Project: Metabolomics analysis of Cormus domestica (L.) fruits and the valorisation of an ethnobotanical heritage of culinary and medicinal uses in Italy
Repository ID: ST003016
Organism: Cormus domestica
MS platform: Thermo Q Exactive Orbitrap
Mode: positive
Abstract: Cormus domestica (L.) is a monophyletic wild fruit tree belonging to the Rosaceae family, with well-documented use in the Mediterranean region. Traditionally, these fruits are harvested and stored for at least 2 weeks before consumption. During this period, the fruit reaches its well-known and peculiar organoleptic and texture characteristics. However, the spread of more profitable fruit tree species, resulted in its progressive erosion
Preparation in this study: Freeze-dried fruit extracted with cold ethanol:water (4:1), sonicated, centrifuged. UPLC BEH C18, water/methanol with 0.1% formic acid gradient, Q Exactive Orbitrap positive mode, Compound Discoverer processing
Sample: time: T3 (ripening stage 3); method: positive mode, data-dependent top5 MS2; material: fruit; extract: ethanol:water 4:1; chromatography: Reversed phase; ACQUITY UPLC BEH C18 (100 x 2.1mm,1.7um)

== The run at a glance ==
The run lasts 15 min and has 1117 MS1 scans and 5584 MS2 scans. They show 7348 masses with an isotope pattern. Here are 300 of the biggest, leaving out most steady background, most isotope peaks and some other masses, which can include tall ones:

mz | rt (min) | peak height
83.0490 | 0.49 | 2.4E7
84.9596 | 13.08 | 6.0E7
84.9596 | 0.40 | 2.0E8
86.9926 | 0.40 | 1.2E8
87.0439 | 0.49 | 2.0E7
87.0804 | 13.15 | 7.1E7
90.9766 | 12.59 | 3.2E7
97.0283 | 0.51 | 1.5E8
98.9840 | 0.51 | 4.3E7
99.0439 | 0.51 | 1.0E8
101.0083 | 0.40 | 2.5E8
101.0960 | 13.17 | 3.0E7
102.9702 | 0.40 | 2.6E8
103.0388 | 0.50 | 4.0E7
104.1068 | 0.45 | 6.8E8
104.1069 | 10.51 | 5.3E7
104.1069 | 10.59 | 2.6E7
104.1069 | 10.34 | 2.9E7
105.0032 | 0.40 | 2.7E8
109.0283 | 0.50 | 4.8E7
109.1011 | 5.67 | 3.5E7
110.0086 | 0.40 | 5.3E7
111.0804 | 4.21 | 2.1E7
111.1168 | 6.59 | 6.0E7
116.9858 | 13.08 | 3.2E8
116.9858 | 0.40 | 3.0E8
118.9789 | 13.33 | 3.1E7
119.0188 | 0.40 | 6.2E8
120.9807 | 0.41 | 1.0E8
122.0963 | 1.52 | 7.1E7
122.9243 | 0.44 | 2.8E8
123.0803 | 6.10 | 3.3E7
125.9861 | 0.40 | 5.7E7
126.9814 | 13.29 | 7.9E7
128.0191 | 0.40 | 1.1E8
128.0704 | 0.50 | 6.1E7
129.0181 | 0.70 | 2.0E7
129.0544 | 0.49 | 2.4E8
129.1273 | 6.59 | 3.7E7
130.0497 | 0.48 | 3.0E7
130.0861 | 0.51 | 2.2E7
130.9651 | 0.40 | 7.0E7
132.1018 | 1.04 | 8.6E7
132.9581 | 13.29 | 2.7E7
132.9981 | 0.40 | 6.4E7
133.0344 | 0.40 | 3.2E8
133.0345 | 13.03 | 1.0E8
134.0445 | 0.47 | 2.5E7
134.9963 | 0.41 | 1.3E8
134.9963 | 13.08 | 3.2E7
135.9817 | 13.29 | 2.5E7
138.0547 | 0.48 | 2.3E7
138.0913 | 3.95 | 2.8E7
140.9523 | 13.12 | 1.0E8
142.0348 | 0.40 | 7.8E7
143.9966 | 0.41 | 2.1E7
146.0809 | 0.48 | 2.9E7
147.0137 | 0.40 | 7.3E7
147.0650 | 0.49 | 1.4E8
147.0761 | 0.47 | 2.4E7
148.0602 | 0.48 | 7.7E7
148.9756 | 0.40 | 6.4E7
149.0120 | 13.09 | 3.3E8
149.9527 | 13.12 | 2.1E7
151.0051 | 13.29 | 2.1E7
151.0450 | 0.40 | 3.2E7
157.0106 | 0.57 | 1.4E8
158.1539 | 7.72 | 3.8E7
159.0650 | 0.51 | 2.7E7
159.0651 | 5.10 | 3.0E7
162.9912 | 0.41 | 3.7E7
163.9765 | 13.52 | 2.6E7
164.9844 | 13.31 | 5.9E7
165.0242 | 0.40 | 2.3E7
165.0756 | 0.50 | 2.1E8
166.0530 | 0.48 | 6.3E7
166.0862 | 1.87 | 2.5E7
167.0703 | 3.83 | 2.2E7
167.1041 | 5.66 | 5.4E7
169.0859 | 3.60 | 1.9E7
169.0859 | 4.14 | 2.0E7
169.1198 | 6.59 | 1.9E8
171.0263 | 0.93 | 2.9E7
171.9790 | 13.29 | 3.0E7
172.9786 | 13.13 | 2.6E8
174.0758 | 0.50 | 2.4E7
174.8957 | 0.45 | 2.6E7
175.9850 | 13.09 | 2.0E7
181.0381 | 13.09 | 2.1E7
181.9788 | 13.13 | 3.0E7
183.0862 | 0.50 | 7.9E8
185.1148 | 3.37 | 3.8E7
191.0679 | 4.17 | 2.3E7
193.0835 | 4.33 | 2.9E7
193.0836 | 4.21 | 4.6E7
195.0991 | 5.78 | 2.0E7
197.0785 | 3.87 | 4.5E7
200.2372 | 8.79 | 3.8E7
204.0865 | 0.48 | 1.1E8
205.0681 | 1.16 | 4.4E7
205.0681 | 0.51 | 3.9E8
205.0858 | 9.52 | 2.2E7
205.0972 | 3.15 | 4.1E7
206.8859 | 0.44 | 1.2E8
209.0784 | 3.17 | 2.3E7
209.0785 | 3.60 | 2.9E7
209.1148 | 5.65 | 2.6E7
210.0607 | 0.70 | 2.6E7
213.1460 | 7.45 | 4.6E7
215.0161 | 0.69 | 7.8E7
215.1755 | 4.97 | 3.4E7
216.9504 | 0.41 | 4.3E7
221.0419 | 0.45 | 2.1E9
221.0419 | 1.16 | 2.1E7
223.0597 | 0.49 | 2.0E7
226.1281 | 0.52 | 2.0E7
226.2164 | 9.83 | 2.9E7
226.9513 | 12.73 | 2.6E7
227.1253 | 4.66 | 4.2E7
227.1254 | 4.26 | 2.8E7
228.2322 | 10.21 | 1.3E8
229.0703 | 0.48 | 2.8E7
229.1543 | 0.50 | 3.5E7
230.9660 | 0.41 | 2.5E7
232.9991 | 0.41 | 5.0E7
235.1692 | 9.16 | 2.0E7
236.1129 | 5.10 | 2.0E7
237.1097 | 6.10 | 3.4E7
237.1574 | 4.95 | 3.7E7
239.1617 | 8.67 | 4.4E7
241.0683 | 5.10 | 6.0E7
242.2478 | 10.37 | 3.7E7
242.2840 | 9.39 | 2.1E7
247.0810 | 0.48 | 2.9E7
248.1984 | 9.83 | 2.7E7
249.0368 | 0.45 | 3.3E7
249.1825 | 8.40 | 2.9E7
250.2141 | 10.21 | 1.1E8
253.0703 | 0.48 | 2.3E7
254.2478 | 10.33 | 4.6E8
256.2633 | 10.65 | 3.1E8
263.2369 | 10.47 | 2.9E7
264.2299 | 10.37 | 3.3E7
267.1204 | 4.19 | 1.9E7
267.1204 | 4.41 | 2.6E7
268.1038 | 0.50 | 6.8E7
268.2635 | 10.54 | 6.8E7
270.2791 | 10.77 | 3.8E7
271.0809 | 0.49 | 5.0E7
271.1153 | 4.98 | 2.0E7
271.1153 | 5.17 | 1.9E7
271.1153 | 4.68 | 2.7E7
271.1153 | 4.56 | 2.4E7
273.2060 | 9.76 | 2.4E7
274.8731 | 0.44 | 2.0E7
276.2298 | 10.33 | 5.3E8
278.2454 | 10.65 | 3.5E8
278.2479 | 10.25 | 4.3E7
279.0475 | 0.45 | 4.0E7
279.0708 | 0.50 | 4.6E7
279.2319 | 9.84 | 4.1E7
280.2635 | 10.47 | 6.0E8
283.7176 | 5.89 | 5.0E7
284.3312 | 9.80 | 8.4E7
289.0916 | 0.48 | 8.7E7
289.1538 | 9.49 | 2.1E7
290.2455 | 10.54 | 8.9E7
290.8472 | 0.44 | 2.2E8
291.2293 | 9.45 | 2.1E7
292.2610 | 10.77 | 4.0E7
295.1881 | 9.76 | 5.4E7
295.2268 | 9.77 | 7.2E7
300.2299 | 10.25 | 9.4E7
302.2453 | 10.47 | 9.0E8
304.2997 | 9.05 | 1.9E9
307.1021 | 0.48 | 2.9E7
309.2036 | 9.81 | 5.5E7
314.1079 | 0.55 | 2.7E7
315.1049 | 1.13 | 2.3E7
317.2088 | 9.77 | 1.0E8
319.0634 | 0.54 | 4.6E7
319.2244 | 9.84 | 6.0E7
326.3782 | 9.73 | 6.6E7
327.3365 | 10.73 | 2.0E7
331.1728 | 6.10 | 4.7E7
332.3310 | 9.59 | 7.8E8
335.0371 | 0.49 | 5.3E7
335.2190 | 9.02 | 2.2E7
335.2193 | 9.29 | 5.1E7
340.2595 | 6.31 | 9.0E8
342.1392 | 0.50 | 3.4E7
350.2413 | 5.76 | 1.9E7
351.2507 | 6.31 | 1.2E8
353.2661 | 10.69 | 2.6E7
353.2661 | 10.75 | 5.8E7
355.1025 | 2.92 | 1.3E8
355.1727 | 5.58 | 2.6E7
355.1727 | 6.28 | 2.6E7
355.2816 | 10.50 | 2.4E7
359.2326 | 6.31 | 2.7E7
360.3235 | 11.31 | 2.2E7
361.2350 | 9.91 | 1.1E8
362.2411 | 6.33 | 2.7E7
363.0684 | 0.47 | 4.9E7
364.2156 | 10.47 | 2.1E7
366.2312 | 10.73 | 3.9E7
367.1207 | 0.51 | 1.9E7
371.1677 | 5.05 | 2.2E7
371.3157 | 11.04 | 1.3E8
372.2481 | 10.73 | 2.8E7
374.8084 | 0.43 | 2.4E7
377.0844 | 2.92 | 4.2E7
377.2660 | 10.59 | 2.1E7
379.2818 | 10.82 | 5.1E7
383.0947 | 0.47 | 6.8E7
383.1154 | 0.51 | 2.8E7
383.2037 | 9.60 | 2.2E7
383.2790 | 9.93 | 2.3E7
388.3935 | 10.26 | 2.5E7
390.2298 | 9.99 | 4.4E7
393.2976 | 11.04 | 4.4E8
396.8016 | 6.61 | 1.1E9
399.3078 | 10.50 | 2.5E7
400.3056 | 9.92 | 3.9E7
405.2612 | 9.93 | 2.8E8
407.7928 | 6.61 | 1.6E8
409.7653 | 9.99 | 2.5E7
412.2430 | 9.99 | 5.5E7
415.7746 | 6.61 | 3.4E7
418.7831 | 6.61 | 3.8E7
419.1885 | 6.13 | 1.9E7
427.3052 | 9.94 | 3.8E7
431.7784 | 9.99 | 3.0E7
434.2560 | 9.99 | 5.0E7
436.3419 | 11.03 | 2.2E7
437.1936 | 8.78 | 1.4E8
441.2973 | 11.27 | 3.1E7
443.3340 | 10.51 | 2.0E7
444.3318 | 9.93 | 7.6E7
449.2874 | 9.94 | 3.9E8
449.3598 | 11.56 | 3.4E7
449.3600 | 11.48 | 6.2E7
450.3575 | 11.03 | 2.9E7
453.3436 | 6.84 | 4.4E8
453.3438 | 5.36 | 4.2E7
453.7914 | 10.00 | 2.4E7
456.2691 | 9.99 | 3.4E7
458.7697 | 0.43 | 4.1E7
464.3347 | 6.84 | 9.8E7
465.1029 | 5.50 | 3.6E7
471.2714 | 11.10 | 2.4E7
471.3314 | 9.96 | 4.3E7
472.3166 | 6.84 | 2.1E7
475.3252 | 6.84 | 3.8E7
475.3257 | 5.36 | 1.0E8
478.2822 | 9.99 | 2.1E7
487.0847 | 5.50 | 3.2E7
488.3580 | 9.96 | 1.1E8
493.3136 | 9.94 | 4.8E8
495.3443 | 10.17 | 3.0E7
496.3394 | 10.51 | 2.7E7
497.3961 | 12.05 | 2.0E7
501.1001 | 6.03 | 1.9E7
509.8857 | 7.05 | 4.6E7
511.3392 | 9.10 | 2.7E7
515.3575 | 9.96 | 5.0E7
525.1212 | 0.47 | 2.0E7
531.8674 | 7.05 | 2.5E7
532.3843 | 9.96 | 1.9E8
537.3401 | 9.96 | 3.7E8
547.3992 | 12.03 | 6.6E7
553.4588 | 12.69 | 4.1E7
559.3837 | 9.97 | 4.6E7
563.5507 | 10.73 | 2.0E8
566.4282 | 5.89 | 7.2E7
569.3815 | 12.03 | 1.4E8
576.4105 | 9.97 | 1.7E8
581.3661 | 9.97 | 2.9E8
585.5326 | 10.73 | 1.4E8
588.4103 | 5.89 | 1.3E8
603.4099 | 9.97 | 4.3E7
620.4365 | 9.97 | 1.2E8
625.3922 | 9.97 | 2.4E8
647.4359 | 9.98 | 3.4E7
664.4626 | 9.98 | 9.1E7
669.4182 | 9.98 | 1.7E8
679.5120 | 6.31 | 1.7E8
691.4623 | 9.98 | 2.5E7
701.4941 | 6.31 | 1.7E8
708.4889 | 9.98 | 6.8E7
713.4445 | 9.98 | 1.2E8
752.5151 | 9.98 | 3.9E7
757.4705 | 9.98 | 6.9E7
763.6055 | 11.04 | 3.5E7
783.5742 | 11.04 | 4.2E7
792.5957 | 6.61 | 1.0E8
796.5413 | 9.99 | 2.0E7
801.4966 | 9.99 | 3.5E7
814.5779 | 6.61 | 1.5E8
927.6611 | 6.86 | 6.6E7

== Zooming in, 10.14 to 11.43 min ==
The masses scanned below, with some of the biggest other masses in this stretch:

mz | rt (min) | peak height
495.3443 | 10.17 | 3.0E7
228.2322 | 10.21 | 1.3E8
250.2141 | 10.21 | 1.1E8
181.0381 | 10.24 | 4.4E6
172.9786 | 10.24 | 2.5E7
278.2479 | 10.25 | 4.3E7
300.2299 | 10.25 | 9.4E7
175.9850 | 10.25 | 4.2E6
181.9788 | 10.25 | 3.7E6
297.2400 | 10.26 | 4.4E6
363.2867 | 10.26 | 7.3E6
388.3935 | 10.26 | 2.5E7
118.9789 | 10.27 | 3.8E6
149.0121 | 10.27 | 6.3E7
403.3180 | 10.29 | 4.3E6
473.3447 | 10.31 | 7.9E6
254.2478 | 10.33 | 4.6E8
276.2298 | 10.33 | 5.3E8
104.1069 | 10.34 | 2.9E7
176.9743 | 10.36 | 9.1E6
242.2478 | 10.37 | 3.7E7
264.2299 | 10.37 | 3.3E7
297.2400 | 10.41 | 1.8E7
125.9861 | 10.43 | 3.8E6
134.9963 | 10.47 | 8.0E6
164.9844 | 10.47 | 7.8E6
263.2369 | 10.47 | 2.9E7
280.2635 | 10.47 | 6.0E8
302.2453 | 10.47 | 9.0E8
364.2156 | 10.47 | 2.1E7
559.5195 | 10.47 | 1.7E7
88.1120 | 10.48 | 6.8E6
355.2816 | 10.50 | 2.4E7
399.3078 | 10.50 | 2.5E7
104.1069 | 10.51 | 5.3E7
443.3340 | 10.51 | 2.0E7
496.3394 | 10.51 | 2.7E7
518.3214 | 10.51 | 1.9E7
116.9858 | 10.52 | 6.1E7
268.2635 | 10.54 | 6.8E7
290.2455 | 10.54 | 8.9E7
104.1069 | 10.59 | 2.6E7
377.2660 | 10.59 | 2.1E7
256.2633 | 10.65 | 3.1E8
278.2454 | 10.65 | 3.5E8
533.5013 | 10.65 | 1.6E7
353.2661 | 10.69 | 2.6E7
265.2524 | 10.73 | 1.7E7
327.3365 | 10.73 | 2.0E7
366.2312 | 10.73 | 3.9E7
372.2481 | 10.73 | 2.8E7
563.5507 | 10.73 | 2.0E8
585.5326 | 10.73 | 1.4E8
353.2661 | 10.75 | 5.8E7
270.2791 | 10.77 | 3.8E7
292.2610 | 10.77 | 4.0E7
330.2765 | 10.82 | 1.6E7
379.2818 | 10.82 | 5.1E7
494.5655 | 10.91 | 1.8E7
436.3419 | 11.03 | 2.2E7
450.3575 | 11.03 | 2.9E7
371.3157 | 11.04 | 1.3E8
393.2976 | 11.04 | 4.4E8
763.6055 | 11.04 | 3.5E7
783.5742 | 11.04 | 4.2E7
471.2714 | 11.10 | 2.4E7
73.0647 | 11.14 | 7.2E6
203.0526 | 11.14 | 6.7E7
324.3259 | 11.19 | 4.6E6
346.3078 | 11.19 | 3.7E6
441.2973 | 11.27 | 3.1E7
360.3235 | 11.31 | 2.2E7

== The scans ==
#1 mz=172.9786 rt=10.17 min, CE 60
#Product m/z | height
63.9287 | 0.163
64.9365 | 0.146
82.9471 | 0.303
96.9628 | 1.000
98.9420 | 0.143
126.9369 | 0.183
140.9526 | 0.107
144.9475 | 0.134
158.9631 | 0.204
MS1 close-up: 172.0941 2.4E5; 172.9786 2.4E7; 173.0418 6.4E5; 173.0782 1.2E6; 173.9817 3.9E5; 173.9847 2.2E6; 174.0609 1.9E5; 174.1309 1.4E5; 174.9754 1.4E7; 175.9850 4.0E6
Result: Reads as inorganic or metal-containing ion.

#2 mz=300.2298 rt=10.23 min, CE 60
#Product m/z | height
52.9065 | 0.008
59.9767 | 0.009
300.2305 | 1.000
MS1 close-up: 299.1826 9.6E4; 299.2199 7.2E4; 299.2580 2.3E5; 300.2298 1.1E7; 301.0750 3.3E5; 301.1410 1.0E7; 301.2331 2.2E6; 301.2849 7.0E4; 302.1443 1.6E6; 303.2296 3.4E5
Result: Ion formula C18H31NNaO+; adduct and structure open. Another ion of the same compound would help confirm this.

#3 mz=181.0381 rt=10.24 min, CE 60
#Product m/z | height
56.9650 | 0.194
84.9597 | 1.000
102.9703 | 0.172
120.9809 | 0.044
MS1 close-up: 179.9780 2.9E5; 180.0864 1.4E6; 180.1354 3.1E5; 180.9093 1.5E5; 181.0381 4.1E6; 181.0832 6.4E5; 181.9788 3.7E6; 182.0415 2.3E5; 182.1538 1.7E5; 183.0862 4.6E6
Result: Reads as inorganic or metal-containing ion.

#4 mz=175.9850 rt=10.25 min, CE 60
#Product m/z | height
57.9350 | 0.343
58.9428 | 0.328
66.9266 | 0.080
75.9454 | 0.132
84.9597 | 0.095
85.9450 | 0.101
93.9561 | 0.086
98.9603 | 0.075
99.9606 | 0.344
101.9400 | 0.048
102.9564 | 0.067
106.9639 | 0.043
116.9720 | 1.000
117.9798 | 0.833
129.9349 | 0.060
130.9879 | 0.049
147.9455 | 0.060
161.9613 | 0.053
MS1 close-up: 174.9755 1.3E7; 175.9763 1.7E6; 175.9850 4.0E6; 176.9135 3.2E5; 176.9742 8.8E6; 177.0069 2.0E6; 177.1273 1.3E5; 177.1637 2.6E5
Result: Reads as inorganic or metal-containing ion.

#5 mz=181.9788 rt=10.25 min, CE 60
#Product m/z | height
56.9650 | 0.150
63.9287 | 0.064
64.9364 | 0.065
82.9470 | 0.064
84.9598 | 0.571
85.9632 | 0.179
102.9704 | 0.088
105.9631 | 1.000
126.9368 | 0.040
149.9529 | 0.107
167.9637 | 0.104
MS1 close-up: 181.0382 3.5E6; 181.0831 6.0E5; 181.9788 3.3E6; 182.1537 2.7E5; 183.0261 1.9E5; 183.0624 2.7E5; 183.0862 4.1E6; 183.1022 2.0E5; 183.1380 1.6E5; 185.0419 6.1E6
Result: Reads as inorganic or metal-containing ion.

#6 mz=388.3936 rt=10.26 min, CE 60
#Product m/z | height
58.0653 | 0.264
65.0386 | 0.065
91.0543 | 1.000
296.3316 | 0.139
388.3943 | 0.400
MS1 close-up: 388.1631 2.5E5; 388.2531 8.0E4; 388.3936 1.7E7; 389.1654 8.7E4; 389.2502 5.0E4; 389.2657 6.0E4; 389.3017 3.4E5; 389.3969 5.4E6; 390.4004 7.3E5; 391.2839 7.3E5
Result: Likely N-Benzyldimethylstearyl ammonium, CCCCCCCCCCCCCCCCCC[N+](C)(C)Cc1ccccc1 or a close isomer (C27H50N, [M]+). Class: Benzene and substituted derivatives.

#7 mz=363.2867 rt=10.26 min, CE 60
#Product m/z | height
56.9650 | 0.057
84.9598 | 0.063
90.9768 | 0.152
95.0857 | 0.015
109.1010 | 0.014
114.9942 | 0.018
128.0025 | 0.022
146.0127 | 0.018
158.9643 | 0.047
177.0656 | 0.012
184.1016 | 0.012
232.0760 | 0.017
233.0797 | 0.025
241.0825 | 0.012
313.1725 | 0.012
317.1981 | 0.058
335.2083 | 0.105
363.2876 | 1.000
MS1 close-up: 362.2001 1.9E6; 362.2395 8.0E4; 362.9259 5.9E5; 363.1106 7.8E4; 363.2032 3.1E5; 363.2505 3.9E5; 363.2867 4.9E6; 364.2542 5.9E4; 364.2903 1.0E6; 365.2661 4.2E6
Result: Fragments with one fitting formula: 109.1010 C8H13+, 95.0857 C7H11+.

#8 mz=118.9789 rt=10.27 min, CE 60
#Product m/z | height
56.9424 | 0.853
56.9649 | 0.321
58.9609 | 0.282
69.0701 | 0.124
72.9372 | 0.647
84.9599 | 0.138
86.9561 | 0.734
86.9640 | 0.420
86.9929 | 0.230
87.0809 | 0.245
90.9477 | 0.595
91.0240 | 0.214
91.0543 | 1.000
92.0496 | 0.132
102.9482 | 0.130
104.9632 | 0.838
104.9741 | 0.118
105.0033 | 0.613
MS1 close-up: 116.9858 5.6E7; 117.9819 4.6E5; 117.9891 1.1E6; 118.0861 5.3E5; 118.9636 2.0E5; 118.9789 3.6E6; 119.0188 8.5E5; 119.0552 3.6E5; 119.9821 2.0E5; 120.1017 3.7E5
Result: Precursor loses C2H4 to 90.9477, C2H6O to 72.9372.

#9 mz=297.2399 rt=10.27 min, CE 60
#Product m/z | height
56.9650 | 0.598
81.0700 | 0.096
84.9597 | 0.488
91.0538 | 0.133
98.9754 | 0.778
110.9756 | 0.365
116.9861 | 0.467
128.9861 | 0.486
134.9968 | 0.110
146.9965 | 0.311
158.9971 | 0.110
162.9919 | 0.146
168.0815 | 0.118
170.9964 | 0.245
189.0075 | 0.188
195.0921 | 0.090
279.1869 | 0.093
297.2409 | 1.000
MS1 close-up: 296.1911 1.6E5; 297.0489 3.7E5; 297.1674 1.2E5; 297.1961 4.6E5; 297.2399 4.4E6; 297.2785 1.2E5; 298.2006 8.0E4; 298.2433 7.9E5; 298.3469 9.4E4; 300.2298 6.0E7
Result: Fragments with one fitting formula: 81.0700 C6H9+.

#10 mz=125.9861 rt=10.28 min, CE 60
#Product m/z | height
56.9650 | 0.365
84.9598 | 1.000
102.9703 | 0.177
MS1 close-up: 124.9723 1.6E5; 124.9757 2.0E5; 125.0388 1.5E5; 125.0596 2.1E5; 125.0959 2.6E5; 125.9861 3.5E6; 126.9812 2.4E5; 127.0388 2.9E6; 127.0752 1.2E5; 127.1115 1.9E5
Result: Reads as calcium adduct ion (CaC3H4NO2+).

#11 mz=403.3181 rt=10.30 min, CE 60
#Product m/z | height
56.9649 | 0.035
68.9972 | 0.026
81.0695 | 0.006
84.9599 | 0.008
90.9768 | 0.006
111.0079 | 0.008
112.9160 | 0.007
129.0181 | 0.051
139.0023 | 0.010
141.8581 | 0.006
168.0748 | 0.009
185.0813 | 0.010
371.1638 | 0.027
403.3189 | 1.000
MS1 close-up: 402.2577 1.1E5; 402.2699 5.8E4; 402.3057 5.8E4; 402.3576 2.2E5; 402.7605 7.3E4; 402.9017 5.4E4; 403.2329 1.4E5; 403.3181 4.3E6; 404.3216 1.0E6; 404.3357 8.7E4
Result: Fragments with one fitting formula: 129.0181 C5H5O4+, 111.0079 C5H3O3+.

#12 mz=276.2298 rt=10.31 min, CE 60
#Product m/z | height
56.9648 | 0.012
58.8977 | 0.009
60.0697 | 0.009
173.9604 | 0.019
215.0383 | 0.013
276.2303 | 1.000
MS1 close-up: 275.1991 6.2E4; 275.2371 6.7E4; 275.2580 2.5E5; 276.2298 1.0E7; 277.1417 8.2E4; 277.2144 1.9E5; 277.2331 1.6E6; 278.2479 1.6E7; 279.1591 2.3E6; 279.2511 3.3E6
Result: Ion formula C16H31NNaO+; adduct and structure open. Another ion of the same compound would help confirm this.

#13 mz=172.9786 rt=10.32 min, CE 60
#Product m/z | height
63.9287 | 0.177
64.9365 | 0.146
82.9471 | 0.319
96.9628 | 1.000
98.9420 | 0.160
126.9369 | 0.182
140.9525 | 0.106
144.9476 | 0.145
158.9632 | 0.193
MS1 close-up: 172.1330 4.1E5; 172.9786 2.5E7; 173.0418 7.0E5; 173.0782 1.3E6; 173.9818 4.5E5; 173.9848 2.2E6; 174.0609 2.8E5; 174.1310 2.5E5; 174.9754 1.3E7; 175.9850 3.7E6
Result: Reads as inorganic or metal-containing ion.

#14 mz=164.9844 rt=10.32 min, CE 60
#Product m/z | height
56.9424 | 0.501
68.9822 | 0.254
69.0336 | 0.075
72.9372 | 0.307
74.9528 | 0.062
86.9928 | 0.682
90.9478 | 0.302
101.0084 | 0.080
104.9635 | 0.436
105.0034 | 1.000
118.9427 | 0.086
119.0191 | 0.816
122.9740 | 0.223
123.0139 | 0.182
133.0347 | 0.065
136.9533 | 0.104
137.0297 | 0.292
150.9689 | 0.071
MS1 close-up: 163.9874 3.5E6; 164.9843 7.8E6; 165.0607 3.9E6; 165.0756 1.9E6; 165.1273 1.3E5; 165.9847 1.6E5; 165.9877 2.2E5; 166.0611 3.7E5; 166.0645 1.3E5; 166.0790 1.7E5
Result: Reads as inorganic or metal-containing ion.

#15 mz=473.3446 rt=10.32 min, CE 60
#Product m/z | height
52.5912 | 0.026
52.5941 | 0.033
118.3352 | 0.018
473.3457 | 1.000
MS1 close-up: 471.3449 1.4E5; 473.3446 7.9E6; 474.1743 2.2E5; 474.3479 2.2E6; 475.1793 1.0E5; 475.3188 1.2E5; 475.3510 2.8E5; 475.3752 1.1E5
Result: Ion formula probably C24H50NaO7+. Another ion of the same compound would help confirm this.

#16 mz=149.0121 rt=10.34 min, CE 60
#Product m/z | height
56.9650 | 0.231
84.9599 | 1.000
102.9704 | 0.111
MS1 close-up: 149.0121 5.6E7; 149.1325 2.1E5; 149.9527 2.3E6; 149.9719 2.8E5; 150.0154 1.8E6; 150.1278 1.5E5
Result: Reads as calcium adduct ion (CaC3H9O4+).

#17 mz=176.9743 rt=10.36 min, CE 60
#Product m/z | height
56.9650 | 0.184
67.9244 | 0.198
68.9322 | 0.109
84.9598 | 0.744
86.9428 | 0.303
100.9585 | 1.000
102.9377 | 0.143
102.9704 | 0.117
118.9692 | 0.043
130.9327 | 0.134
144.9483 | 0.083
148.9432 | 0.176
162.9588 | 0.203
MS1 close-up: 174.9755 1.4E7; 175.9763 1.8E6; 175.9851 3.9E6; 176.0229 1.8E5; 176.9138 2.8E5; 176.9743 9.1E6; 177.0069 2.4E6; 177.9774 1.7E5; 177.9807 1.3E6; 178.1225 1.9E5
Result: Reads as inorganic or metal-containing ion.

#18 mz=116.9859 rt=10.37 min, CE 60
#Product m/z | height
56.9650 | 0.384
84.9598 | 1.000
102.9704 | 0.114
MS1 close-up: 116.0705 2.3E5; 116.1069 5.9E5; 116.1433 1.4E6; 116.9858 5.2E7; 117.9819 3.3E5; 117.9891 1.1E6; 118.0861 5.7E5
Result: Reads as inorganic or metal-containing ion.

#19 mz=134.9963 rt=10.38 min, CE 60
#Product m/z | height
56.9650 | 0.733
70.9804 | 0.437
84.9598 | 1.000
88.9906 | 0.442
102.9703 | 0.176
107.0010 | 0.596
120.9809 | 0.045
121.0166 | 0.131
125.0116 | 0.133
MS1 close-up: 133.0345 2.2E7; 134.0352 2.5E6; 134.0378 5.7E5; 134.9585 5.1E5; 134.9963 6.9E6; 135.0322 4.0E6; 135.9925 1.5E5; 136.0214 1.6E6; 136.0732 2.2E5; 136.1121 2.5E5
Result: Reads as calcium adduct ion (CaC2H7O4+).

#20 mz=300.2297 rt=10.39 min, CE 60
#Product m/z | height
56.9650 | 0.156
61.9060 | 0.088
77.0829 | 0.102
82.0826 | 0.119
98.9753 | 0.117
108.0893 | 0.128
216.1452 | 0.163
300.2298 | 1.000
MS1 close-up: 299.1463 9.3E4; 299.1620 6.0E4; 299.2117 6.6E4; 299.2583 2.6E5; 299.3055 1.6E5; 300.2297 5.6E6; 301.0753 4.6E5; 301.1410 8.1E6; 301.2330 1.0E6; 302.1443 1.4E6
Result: Ion formula C18H31NNaO+; adduct and structure open. Another ion of the same compound would help confirm this.

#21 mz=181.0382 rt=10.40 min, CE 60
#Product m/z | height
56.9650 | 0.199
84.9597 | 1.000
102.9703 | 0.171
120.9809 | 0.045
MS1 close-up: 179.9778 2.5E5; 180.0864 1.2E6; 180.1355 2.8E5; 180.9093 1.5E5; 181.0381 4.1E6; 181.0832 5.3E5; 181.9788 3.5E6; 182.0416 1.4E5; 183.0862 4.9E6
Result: Reads as inorganic or metal-containing ion.

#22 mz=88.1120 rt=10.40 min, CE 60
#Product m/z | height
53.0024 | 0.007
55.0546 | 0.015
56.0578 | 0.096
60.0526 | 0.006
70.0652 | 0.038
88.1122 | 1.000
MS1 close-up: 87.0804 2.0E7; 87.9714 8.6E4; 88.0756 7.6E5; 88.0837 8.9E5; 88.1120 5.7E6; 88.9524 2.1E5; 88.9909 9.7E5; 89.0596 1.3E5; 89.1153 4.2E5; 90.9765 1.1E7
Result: Ion formula probably C5H14N+.

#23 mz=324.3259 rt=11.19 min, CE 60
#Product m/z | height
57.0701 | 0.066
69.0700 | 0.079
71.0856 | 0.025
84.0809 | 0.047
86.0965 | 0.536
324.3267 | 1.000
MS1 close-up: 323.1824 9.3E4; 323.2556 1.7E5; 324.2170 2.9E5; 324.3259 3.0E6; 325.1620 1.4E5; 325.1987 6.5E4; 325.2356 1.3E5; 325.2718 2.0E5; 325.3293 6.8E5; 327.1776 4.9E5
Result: Tentatively 1-piperidin-1-ylhexadecan-1-one, CCCCCCCCCCCCCCCC(=O)N1CCCCC1 or a related isomer (C21H41NO, [M+H]+). Class: Piperidines.

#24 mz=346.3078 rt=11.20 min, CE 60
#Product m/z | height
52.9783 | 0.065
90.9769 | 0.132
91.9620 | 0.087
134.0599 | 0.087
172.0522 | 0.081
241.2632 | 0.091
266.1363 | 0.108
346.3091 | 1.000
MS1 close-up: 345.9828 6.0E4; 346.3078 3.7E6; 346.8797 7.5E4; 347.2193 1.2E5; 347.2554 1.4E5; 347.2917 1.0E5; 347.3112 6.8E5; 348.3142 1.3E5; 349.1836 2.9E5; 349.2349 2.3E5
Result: Ion formula C21H41NNaO+; adduct and structure open. Another ion of the same compound would help confirm this.

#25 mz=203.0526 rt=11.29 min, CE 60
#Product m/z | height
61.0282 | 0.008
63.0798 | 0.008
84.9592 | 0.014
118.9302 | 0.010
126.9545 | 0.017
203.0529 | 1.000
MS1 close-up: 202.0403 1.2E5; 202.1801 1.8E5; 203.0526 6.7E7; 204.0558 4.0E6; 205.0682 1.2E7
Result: Ion formula probably C6H12NaO6+. This scan alone may not settle the call.

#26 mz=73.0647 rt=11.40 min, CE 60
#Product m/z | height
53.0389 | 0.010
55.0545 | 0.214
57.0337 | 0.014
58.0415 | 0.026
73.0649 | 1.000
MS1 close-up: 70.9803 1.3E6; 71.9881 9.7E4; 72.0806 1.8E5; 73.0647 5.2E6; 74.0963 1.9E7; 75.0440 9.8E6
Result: Precursor loses H2O to 55.0545. C4H9O+; most likely C4H8O as [M+H]+. No structure assigned. Class: Organooxygen compounds.
Chance of each structure for C4H8O [M+H]+:
Butanone, CCC(C)=O: 0.33
2-methylpropanal, CC(C)C=O: 0.11
not listed: 0.56

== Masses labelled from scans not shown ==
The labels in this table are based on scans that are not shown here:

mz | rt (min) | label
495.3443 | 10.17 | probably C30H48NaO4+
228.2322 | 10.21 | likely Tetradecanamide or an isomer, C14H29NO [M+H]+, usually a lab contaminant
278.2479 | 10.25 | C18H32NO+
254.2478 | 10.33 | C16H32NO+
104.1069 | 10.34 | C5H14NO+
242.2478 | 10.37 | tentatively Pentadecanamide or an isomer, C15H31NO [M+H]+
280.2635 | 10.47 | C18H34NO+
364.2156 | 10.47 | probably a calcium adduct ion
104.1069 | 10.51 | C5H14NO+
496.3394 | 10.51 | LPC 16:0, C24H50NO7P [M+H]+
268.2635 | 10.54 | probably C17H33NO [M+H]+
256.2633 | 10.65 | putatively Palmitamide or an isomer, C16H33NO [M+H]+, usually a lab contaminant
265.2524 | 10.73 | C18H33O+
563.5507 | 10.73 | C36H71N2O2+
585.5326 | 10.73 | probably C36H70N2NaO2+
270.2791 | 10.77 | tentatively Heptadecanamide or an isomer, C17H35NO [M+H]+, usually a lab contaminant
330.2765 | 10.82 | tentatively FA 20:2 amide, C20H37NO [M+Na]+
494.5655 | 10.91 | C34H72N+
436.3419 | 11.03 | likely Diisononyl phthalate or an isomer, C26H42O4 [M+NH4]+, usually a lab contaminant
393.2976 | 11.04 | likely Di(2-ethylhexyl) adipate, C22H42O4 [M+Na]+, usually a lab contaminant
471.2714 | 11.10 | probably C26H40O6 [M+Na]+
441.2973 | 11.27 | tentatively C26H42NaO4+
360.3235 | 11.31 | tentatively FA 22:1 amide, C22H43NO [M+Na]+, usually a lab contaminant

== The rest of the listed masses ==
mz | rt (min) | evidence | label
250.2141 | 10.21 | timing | probably [M+Na]+ of the molecule that gives 228.2322 (likely Tetradecanamide or an isomer), usually a lab contaminant
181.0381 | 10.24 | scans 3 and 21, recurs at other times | probably an inorganic or metal-containing ion (perhaps background, or a peak's tail)
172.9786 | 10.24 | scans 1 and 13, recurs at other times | probably an inorganic or metal-containing ion (perhaps background, or a peak's tail)
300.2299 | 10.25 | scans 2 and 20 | probably C18H31NNaO+
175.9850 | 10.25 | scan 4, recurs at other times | probably an inorganic or metal-containing ion (perhaps background, or a peak's tail)
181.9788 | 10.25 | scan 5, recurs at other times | probably an inorganic or metal-containing ion (perhaps background, or a peak's tail)
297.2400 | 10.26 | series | likely a PEG-type polymer or detergent, in a series with steps of C2H4O
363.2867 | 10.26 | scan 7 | unlabelled
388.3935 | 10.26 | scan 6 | likely N-Benzyldimethylstearyl ammonium or an isomer, C27H50N [M]+, usually a lab contaminant
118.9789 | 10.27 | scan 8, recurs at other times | unlabelled (perhaps background, or a peak's tail)
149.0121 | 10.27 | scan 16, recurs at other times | probably a calcium adduct ion (perhaps background, or a peak's tail)
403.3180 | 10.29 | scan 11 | unlabelled
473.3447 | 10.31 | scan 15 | tentatively C24H50NaO7+, in a PEG-type series, so probably a contaminant
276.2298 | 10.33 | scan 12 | probably C16H31NNaO+
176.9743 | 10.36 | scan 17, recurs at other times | probably an inorganic or metal-containing ion (perhaps background, or a peak's tail)
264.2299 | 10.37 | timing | probably [M+Na]+ of the molecule that gives 242.2478 (tentatively Pentadecanamide or an isomer)
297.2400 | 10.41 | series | likely a PEG-type polymer or detergent, in a series with steps of C2H4O
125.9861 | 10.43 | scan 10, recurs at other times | probably a calcium adduct ion (perhaps background, or a peak's tail)
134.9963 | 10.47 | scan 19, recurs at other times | probably a calcium adduct ion (perhaps background, or a peak's tail)
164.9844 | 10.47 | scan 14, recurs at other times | probably an inorganic or metal-containing ion (perhaps background, or a peak's tail)
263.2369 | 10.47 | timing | probably [M+H-NH3]+ of the molecule that gives 280.2635 (C18H33NO)
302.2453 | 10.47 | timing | probably [M+Na]+ of the molecule that gives 280.2635 (C18H33NO)
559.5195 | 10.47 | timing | probably [2M+H]+ of the molecule that gives 280.2635 (C18H33NO)
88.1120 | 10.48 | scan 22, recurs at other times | tentatively C5H14N+ (perhaps background, or a peak's tail)
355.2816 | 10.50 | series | likely a PEG-type polymer or detergent, in a series with steps of C2H4O
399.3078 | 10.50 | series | likely a PEG-type polymer or detergent, in a series with steps of C2H4O
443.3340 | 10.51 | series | likely a PEG-type polymer or detergent, in a series with steps of C2H4O
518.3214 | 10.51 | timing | probably [M+Na]+ of the molecule that gives 496.3394 (LPC 16:0)
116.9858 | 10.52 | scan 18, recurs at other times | probably an inorganic or metal-containing ion (perhaps background, or a peak's tail)
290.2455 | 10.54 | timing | probably [M+Na]+ of the molecule that gives 268.2635 (C17H33NO)
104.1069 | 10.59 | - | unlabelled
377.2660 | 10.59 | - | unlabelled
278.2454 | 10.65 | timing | probably [M+Na]+ of the molecule that gives 256.2633 (putatively Palmitamide or an isomer), usually a lab contaminant
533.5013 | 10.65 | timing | probably [2M+Na]+ of the molecule that gives 256.2633 (putatively Palmitamide or an isomer), usually a lab contaminant
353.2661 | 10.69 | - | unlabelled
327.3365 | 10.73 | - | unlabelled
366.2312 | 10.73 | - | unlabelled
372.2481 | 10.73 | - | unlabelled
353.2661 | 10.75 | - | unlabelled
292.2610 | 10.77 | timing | probably [M+Na]+ of the molecule that gives 270.2791 (tentatively Heptadecanamide or an isomer), usually a lab contaminant
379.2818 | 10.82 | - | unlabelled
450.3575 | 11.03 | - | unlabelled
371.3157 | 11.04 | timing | probably [M+H]+ of the molecule that gives 393.2976 (likely Di(2-ethylhexyl) adipate), usually a lab contaminant
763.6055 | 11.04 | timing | probably [2M+Na]+ of the molecule that gives 393.2976 (likely Di(2-ethylhexyl) adipate), usually a lab contaminant
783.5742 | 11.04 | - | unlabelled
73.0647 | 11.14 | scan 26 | probably C4H8O [M+H]+
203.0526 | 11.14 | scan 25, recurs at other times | tentatively C6H12NaO6+ (perhaps background, or a peak's tail)
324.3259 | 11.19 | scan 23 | tentatively 1-piperidin-1-ylhexadecan-1-one or an isomer, C21H41NO [M+H]+
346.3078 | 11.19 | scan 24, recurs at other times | probably C21H41NNaO+ (perhaps background, or a peak's tail)

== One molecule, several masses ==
- At 10.21 min, 2 masses probably come from one molecule, likely Tetradecanamide or an isomer (C14H29NO), usually a lab contaminant: 228.2322 [M+H]+ and 250.2141 [M+Na]+.
- At 10.37 min, 2 masses probably come from one molecule, tentatively Pentadecanamide or an isomer (C15H31NO): 242.2478 [M+H]+ and 264.2299 [M+Na]+.
- At 10.47 min, 4 masses probably come from one molecule, C18H33NO: 280.2635 [M+H]+, 302.2453 [M+Na]+, 559.5195 [2M+H]+ and 263.2369 [M+H-NH3]+.
- At 10.51 min, 2 masses probably come from one molecule, LPC 16:0 (C24H50NO7P): 496.3394 [M+H]+ and 518.3214 [M+Na]+.
- At 10.54 min, 2 masses probably come from one molecule, C17H33NO: 268.2635 [M+H]+ and 290.2455 [M+Na]+.
- At 10.65 min, 3 masses probably come from one molecule, putatively Palmitamide or an isomer (C16H33NO), usually a lab contaminant: 256.2633 [M+H]+, 278.2454 [M+Na]+ and 533.5013 [2M+Na]+.
- At 10.77 min, 2 masses probably come from one molecule, tentatively Heptadecanamide or an isomer (C17H35NO), usually a lab contaminant: 270.2791 [M+H]+ and 292.2610 [M+Na]+.
- At 11.04 min, 3 masses probably come from one molecule, likely Di(2-ethylhexyl) adipate (C22H42O4), usually a lab contaminant: 393.2976 [M+Na]+, 371.3157 [M+H]+ and 763.6055 [2M+Na]+.